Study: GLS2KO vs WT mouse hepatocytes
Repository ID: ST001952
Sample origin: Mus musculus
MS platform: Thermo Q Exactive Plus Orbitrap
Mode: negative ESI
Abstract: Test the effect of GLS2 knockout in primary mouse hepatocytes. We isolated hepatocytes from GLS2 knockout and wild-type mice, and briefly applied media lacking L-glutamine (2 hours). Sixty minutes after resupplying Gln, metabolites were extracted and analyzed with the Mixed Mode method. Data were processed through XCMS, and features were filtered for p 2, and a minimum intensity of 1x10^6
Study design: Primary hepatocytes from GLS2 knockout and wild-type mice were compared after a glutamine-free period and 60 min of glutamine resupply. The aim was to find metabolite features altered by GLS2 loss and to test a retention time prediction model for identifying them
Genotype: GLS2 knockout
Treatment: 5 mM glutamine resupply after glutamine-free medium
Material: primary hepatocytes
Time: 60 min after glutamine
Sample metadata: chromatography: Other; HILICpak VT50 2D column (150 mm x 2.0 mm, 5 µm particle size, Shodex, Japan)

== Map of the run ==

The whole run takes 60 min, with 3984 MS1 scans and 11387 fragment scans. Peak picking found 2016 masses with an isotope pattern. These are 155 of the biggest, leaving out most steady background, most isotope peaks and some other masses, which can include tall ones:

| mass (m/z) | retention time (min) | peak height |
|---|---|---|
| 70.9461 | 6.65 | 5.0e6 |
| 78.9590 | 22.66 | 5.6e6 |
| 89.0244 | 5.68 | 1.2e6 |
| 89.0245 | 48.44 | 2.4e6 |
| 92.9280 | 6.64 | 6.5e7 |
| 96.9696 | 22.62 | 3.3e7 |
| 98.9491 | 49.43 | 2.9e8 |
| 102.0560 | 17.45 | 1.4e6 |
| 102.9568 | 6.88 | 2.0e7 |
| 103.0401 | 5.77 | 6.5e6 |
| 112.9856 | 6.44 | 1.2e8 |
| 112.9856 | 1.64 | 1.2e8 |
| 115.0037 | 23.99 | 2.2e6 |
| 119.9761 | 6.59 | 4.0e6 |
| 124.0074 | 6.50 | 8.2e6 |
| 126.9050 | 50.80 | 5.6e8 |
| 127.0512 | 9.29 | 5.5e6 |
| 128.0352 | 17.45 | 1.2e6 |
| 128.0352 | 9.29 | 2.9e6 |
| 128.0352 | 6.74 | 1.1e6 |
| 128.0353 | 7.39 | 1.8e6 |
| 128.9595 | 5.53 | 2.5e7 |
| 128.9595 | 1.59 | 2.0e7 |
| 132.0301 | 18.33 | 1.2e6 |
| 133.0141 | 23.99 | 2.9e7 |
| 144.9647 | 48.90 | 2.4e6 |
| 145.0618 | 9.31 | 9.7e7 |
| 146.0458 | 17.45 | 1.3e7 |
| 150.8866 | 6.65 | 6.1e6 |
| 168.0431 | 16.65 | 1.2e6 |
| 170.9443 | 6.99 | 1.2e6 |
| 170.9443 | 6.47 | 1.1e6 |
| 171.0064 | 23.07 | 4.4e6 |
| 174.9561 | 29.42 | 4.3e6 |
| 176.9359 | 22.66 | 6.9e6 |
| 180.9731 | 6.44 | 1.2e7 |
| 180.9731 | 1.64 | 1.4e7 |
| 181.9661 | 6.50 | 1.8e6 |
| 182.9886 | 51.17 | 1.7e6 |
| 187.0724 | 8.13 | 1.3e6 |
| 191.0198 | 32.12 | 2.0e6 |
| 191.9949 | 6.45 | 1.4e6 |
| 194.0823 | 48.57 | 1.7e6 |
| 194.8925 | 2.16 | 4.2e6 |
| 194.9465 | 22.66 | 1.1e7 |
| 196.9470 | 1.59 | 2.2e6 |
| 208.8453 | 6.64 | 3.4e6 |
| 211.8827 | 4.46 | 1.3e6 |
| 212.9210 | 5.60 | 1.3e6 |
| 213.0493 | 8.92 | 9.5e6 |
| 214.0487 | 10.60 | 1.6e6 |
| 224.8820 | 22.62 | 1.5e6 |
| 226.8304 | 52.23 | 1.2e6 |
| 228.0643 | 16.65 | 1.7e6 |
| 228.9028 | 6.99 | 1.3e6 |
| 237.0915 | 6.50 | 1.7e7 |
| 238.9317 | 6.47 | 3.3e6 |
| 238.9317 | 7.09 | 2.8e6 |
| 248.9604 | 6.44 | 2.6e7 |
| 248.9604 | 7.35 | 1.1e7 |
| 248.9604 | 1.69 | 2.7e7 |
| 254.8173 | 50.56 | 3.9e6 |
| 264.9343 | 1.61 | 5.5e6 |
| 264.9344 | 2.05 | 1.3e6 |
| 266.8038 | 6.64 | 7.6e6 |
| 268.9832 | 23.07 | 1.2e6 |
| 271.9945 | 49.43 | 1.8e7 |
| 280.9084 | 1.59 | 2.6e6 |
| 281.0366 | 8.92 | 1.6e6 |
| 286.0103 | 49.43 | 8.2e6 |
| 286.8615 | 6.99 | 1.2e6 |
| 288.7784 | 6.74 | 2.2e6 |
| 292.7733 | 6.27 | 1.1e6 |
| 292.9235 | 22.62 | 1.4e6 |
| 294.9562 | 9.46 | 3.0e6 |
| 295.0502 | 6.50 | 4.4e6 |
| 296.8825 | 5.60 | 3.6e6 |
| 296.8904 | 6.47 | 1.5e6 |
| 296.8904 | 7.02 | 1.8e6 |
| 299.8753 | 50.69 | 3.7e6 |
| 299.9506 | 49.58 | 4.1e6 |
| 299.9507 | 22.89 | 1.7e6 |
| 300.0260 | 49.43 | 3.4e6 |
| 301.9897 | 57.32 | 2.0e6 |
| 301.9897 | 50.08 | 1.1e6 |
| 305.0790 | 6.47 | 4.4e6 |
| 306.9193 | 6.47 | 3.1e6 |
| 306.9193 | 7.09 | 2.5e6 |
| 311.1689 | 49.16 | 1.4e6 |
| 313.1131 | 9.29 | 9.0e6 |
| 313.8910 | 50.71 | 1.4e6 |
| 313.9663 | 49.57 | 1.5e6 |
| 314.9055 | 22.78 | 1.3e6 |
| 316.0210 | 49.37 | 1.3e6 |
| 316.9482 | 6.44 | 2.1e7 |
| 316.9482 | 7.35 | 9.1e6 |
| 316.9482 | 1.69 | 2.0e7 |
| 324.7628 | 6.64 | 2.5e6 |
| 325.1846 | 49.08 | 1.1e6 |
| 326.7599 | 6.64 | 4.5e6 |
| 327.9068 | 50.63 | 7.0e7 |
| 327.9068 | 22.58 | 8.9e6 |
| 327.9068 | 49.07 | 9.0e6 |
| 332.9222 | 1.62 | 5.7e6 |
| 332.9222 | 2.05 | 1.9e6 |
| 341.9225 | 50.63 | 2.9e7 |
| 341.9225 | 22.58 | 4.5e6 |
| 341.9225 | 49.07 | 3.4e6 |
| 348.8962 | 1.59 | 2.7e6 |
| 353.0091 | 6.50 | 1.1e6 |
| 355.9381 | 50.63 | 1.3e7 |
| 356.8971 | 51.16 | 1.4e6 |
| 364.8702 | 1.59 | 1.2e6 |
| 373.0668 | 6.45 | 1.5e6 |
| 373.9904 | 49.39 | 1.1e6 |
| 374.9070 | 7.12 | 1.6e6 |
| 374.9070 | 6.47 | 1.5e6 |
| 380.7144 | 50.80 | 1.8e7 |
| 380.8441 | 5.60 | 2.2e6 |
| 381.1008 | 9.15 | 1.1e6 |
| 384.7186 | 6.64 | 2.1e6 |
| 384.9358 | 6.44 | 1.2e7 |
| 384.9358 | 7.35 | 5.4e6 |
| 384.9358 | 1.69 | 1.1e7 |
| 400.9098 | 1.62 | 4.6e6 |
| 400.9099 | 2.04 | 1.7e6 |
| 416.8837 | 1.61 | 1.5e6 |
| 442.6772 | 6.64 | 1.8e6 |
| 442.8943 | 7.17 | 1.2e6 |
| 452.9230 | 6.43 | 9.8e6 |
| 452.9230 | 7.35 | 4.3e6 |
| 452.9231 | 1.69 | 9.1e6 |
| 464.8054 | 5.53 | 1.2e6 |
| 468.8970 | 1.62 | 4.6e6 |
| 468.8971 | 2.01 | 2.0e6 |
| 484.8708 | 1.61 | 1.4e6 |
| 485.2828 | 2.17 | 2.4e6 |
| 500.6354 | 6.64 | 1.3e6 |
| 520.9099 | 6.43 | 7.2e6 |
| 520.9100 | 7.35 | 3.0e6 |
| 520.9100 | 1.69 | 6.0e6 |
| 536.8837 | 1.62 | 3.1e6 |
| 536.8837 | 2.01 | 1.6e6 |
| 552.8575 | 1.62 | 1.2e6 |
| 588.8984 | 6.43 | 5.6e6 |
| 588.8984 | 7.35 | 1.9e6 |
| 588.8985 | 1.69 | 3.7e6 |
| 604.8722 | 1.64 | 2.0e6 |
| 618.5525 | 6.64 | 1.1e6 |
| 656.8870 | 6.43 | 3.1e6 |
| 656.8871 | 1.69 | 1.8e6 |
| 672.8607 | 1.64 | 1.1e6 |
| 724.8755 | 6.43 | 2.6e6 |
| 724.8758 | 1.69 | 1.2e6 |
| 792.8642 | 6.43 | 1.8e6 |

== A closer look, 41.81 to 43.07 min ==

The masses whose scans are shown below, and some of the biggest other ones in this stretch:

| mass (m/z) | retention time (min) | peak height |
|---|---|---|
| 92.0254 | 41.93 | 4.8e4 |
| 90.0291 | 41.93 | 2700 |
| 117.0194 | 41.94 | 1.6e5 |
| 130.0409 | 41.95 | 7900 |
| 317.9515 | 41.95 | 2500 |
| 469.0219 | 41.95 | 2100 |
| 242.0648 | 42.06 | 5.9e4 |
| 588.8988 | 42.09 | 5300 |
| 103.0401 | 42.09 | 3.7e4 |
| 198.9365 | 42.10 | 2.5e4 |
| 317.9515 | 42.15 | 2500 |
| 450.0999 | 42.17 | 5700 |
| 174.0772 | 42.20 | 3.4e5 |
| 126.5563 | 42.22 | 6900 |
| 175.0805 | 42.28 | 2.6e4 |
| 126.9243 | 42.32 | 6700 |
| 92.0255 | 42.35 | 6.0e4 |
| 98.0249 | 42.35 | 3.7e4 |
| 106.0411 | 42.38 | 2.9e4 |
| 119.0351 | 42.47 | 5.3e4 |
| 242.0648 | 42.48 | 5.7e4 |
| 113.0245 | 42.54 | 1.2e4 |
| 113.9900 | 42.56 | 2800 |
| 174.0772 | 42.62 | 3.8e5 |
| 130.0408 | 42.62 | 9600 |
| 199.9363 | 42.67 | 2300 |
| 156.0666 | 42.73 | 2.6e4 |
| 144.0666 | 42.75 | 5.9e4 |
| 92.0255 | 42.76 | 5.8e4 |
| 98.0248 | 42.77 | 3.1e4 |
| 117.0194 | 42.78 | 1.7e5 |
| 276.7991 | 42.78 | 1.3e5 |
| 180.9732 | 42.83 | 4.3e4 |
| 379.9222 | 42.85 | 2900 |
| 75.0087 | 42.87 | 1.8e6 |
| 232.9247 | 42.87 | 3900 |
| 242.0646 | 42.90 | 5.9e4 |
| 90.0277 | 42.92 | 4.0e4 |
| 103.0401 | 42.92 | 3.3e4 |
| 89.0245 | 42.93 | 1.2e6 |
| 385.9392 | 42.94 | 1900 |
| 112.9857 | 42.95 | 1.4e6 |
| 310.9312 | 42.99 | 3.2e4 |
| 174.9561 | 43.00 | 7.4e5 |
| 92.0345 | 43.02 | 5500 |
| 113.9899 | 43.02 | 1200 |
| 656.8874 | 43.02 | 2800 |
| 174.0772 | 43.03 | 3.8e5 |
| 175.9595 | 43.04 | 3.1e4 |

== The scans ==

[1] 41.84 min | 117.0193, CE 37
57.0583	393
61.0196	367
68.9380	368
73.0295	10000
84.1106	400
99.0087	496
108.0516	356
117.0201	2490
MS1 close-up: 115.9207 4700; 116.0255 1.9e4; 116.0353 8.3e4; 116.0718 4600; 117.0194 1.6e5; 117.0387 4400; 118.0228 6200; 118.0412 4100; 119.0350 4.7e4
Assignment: Likely formula C4H6O4 ([M-H]-, ion C4H5O4-).
Peak assignments: m/z 117.0201 C4H5O4- (precursor) | m/z 99.0087 C4H3O3- (H2O lost) | m/z 73.0295 C3H5O2- (CO2 lost)
Chance of each structure for C4H6O4 [M-H]-: Succinic acid, O=C(O)CCC(=O)O: 22% | CC(O)C(=O)C(=O)O: 3% | other: 75%

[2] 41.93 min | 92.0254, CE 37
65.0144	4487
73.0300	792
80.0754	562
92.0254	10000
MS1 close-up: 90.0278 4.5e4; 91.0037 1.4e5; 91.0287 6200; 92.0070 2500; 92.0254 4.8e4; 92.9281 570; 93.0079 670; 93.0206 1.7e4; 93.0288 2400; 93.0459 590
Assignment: Likely formula C4H3N3 ([M-H]-, ion C4H2N3-).
Peak assignments: m/z 92.0254 C4H2N3- (precursor) | m/z 65.0144 C3HN2- (HCN lost)

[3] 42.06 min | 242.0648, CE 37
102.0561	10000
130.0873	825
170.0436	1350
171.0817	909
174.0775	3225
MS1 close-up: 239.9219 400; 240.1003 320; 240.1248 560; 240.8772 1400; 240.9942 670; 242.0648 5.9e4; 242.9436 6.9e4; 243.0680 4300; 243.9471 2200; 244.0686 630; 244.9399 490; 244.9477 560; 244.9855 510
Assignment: Likely formula C7H13NO4 ([M-H+HCOONa]-, ion C8H13NNaO6-). Class: Carboxylic acids and derivatives. Another ion of the same compound would help confirm this.
Peak assignments: m/z 174.0775 C7H12NO4- (CHNaO2 lost) | m/z 170.0436 C5H9NNaO4- (C3H4O2 lost) | m/z 130.0873 C6H12NO2- | m/z 102.0561 C4H8NO2-

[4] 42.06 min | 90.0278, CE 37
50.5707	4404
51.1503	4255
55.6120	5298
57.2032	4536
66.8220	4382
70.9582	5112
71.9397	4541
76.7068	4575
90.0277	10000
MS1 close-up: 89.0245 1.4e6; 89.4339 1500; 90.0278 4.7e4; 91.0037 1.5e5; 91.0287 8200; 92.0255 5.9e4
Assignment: Best ion formula, uncertain: C3H5O3-. The selected precursor is its M+1 isotope peak.

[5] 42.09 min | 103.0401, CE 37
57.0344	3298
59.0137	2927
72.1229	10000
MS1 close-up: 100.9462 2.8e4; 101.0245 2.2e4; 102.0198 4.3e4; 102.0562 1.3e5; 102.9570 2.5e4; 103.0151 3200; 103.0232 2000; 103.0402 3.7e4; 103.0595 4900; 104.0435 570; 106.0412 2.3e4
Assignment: Composition C4H7O3-; not identified further. Much of the strong signal is not assigned to this ion. The spectrum may be mixed.

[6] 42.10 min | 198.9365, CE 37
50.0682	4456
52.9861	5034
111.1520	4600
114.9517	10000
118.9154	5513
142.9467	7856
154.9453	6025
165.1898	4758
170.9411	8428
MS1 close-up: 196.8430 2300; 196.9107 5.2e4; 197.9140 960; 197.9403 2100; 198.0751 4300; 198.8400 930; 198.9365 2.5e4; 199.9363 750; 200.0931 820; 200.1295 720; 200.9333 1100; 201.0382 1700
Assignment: Likely inorganic or metal-containing ion.

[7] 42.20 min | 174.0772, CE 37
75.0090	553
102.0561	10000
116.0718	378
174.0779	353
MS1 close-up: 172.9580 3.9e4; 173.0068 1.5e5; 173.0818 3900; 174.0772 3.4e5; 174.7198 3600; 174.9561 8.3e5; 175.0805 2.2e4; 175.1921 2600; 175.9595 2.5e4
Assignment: Likely formula C7H13NO4 ([M-H]-, ion C7H12NO4-). Class: Carboxylic acids and derivatives.
Peak assignments: m/z 174.0779 C7H12NO4- (precursor) | m/z 102.0561 C4H8NO2- (C3H4O2 lost) | m/z 75.0090 C2H3O3- (C5H9NO lost)

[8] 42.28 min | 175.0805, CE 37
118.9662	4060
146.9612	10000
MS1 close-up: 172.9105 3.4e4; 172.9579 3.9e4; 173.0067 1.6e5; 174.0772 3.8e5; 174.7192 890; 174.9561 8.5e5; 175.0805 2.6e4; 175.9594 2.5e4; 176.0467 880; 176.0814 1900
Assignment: Likely inorganic or metal-containing ion. The spectrum may be mixed.

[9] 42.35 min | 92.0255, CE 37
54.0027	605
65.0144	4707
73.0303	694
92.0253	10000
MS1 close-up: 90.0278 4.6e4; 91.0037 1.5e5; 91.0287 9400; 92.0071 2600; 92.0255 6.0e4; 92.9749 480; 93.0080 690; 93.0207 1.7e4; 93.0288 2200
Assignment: Likely formula C4H3N3 ([M-H]-, ion C4H2N3-).
Peak assignments: m/z 92.0253 C4H2N3- (precursor) | m/z 65.0144 C3HN2- (HCN lost)
Chance of each structure for C4H3N3 [M-H]-: 2-(aminomethylidene)propanedinitrile, N#CC(C#N)=CN: 14% | other: 86%

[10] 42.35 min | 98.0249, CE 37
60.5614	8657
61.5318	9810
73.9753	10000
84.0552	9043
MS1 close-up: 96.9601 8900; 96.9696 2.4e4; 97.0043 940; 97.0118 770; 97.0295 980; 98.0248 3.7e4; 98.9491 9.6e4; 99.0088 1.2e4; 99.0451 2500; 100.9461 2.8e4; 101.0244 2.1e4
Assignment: Best ion formula, uncertain: C4H4NO2-. Another ion of the same compound would help confirm this. Much of the strong signal is not assigned to this ion.

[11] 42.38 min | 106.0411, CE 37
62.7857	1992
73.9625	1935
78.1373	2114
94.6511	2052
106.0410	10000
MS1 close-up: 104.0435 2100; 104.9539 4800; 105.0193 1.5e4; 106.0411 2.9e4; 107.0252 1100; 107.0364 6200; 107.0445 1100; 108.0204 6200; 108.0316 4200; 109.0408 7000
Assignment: Best ion formula, uncertain: C5H4N3-. May be an in-source fragment.

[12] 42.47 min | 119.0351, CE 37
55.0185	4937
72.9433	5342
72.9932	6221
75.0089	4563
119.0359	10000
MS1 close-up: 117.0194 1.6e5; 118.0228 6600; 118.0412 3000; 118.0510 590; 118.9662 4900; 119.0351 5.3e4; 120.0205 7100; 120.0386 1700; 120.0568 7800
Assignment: Composition C4H7O4-; not identified further. Class: Organooxygen compounds.
Peak assignments: m/z 119.0359 C4H7O4- (precursor) | m/z 75.0089 C2H3O3- (C2H4O lost) | m/z 72.9932 C2HO3- (C2H6O lost) | m/z 55.0185 C3H3O- (CH2O2 + H2O lost)

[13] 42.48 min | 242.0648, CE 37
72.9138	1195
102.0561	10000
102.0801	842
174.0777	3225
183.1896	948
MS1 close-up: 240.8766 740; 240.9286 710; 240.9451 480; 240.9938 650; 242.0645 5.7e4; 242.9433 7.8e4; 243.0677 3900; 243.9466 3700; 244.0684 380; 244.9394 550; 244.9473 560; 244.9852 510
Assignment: Likely formula C7H13NO4 ([M-H+HCOONa]-, ion C8H13NNaO6-). Class: Carboxylic acids and derivatives. Another ion of the same compound would help confirm this.
Peak assignments: m/z 174.0777 C7H12NO4- (CHNaO2 lost) | m/z 102.0561 C4H8NO2-

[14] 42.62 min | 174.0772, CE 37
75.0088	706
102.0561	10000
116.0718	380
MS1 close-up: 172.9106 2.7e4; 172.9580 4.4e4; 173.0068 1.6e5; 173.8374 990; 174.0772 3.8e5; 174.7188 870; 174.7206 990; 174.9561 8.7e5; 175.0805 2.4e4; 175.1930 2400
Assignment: Likely formula C7H13NO4 ([M-H]-, ion C7H12NO4-). Class: Carboxylic acids and derivatives.
Peak assignments: m/z 102.0561 C4H8NO2- (C3H4O2 lost) | m/z 75.0088 C2H3O3- (C5H9NO lost)

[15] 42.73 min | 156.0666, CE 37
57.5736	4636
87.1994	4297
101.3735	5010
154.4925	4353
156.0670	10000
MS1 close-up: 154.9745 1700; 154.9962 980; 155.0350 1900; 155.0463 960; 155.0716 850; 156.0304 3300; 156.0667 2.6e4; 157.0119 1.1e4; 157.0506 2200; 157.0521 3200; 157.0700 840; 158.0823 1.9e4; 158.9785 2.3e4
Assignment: Best ion formula, uncertain: C7H10NO3-. Another ion of the same compound would help confirm this. Much of the strong signal is not assigned to this ion.

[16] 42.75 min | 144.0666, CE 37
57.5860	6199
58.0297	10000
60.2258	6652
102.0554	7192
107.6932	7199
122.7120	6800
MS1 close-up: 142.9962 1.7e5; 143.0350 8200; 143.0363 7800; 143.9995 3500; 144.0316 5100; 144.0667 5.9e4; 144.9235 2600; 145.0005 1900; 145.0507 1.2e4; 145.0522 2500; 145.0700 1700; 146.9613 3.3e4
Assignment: Tentatively 4-acetamidobutanoate, CC(=O)NCCCC(=O)O (C6H11NO3, [M-H]-).

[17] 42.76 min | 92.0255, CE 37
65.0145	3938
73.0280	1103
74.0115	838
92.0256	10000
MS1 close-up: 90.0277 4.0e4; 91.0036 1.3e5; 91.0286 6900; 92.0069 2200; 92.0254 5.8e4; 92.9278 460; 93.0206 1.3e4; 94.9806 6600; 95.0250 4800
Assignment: Likely formula C4H3N3 ([M-H]-, ion C4H2N3-).
Peak assignments: m/z 92.0256 C4H2N3- (precursor) | m/z 65.0145 C3HN2- (HCN lost)
Chance of each structure for C4H3N3 [M-H]-: 2-(aminomethylidene)propanedinitrile, N#CC(C#N)=CN: 14% | other: 86%

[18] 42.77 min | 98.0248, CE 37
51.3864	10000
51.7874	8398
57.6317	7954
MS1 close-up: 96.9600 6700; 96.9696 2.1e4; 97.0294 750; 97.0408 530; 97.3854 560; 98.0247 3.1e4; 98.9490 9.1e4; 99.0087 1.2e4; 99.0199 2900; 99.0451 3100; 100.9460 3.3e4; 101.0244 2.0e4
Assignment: Best ion formula, uncertain: C4H4NO2-. Another ion of the same compound would help confirm this. Much of the strong signal is not assigned to this ion.

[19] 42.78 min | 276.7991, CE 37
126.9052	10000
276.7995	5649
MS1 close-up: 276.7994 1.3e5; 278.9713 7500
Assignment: Likely inorganic or metal-containing ion.

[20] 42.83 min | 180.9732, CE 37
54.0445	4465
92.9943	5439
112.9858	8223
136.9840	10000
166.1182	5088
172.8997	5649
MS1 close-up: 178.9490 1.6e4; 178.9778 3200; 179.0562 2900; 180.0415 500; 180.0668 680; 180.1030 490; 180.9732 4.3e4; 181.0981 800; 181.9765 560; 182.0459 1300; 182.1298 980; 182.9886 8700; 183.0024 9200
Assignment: Likely inorganic or metal-containing ion.

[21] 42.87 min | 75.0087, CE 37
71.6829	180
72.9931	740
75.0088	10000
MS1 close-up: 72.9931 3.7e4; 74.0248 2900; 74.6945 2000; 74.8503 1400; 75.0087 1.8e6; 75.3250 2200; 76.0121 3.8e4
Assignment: Composition C2H3O3-; not identified further. This scan alone may not settle the call.

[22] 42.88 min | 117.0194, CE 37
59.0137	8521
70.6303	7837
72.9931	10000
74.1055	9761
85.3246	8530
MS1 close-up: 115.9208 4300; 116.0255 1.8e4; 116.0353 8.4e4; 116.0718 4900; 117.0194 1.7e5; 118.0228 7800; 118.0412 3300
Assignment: Likely formula C4H6O4 ([M-H]-, ion C4H5O4-). Much of the strong signal is not assigned to this ion.

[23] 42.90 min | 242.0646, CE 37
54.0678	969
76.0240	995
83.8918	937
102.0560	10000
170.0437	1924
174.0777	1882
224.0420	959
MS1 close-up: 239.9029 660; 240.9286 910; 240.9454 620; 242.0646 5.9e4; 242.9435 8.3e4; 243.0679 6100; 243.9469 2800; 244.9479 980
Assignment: Likely formula C7H13NO4 ([M-H+HCOONa]-, ion C8H13NNaO6-). Class: Carboxylic acids and derivatives. Another ion of the same compound would help confirm this.
Peak assignments: m/z 174.0777 C7H12NO4- (CHNaO2 lost) | m/z 170.0437 C5H9NNaO4- (C3H4O2 lost) | m/z 102.0560 C4H8NO2-

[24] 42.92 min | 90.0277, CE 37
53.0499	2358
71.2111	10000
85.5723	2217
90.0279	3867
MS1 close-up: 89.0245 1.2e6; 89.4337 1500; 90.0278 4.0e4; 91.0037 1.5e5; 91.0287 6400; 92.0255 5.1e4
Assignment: Best ion formula, uncertain: C3H5O3-. The selected precursor is its M+1 isotope peak.

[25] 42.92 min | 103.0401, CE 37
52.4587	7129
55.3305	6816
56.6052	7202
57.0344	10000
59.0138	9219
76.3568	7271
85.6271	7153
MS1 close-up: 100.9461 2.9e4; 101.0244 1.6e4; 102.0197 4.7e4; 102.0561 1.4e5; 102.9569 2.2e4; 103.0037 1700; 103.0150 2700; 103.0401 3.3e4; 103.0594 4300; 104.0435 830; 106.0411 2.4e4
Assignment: Composition C4H7O3-; not identified further. Much of the strong signal is not assigned to this ion. The spectrum may be mixed.

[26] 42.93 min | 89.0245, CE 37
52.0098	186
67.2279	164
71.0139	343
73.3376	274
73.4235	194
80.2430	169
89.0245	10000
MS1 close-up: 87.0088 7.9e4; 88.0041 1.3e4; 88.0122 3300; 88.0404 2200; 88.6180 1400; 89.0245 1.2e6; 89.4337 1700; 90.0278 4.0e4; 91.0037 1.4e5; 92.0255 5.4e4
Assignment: Best ion formula, uncertain: C3H5O3-.

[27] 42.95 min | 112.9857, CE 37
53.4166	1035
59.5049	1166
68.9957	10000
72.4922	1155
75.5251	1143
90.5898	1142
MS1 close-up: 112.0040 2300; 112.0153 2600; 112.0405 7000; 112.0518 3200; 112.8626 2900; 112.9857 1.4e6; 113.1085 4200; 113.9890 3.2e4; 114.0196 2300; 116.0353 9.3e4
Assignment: Likely formula C2HF3O2 ([M-H]-, ion C2F3O2-). Class: Carboxylic acids and derivatives. This scan alone may not settle the call.
Peak assignments: m/z 68.9957 CF3- (CO2 lost)
Chance of each structure for C2HF3O2 [M-H]-: Trifluoroacetic acid, O=C(O)C(F)(F)F: 38% | 2,2-difluoro-2-hydroxyacetyl fluoride, O=C(F)C(O)(F)F: 19% | other: 43%

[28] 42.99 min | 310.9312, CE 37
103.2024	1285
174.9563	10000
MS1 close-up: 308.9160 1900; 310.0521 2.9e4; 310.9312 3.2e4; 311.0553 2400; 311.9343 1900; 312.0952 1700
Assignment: Likely inorganic or metal-containing ion. This scan alone may not settle the call.

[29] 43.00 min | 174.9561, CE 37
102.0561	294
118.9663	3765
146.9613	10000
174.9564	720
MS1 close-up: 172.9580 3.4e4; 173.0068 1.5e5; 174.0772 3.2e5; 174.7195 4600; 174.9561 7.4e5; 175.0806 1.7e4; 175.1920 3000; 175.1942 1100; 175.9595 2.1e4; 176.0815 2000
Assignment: Likely inorganic or metal-containing ion.

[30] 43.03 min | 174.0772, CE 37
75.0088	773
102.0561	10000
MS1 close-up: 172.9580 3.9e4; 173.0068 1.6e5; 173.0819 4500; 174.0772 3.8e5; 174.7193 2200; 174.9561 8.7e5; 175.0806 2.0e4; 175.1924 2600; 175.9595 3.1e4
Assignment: Likely formula C7H13NO4 ([M-H]-, ion C7H12NO4-). Class: Carboxylic acids and derivatives.
Peak assignments: m/z 102.0561 C4H8NO2- (C3H4O2 lost) | m/z 75.0088 C2H3O3- (C5H9NO lost)

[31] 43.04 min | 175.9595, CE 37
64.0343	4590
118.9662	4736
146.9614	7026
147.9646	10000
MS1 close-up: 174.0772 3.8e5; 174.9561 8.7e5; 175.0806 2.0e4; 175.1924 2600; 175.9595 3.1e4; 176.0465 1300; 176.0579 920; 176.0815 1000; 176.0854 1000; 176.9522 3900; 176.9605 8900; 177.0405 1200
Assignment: Likely inorganic or metal-containing ion.

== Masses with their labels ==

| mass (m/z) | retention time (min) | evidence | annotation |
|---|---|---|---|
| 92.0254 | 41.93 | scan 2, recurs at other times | probably C4H3N3 [M-H]- (perhaps background, or a peak's tail) |
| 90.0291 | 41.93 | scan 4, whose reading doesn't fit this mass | unassigned |
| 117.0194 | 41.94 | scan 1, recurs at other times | probably C4H6O4 [M-H]- (perhaps background, or a peak's tail) |
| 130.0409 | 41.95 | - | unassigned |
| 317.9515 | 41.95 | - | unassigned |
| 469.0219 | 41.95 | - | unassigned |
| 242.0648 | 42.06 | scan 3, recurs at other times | probably C7H13NO4 [M-H+HCOONa]- (perhaps background, or a peak's tail) |
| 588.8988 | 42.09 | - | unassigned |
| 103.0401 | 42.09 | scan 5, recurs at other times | probably C4H7O3- (the spectrum may be mixed) (perhaps background, or a peak's tail) |
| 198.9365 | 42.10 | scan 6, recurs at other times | probably an inorganic or metal-containing ion (perhaps background, or a peak's tail) |
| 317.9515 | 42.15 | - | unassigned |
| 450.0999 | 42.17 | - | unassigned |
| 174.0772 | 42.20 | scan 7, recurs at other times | probably C7H13NO4 [M-H]- (perhaps background, or a peak's tail) |
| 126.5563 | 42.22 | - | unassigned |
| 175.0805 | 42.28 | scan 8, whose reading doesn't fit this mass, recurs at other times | unassigned (perhaps background, or a peak's tail) |
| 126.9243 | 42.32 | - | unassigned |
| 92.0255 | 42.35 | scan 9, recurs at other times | probably C4H3N3 [M-H]- (perhaps background, or a peak's tail) |
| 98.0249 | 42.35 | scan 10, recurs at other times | tentatively C4H4NO2- (the spectrum may be mixed) (perhaps background, or a peak's tail) |
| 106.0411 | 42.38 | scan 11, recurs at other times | tentatively C5H4N3- (perhaps background, or a peak's tail) |
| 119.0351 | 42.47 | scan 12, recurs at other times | C4H7O4- (perhaps background, or a peak's tail) |
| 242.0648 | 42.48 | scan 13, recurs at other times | probably C7H13NO4 [M-H+HCOONa]- (perhaps background, or a peak's tail) |
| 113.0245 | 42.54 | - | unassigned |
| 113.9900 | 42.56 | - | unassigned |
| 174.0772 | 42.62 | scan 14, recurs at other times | probably C7H13NO4 [M-H]- (perhaps background, or a peak's tail) |
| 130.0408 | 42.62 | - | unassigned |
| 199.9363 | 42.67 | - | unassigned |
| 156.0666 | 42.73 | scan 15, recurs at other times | tentatively C7H10NO3- (the spectrum may be mixed) (perhaps background, or a peak's tail) |
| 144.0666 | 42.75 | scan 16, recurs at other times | tentatively 4-acetamidobutanoate, C6H11NO3 [M-H]- (perhaps background, or a peak's tail) |
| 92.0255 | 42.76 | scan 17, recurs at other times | probably C4H3N3 [M-H]- (perhaps background, or a peak's tail) |
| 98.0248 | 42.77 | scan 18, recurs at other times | tentatively C4H4NO2- (the spectrum may be mixed) (perhaps background, or a peak's tail) |
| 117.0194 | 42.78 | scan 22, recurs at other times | probably C4H6O4 [M-H]- (the spectrum may be mixed) (perhaps background, or a peak's tail) |
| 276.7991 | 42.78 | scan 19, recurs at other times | probably an inorganic or metal-containing ion (perhaps background, or a peak's tail) |
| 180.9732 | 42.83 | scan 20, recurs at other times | probably an inorganic or metal-containing ion (perhaps background, or a peak's tail) |
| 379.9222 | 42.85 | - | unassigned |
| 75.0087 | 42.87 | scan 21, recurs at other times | probably C2H3O3- (perhaps background, or a peak's tail) |
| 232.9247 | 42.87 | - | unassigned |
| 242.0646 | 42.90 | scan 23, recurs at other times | probably C7H13NO4 [M-H+HCOONa]- (perhaps background, or a peak's tail) |
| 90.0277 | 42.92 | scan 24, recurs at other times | perhaps an isotope peak of C3H5O3- (perhaps background, or a peak's tail) |
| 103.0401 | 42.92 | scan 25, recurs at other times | probably C4H7O3- (the spectrum may be mixed) (perhaps background, or a peak's tail) |
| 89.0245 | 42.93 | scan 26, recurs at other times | tentatively C3H5O3- (perhaps background, or a peak's tail) |
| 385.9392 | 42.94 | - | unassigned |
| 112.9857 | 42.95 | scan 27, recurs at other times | probably C2HF3O2 [M-H]- (perhaps background, or a peak's tail) |
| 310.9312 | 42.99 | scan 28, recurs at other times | probably an inorganic or metal-containing ion (perhaps background, or a peak's tail) |
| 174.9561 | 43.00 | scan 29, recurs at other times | probably an inorganic or metal-containing ion (perhaps background, or a peak's tail) |
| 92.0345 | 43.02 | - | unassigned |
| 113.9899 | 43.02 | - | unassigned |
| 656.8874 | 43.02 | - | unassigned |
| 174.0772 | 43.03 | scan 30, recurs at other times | probably C7H13NO4 [M-H]- (perhaps background, or a peak's tail) |
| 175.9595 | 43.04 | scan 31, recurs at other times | probably an inorganic or metal-containing ion (perhaps background, or a peak's tail) |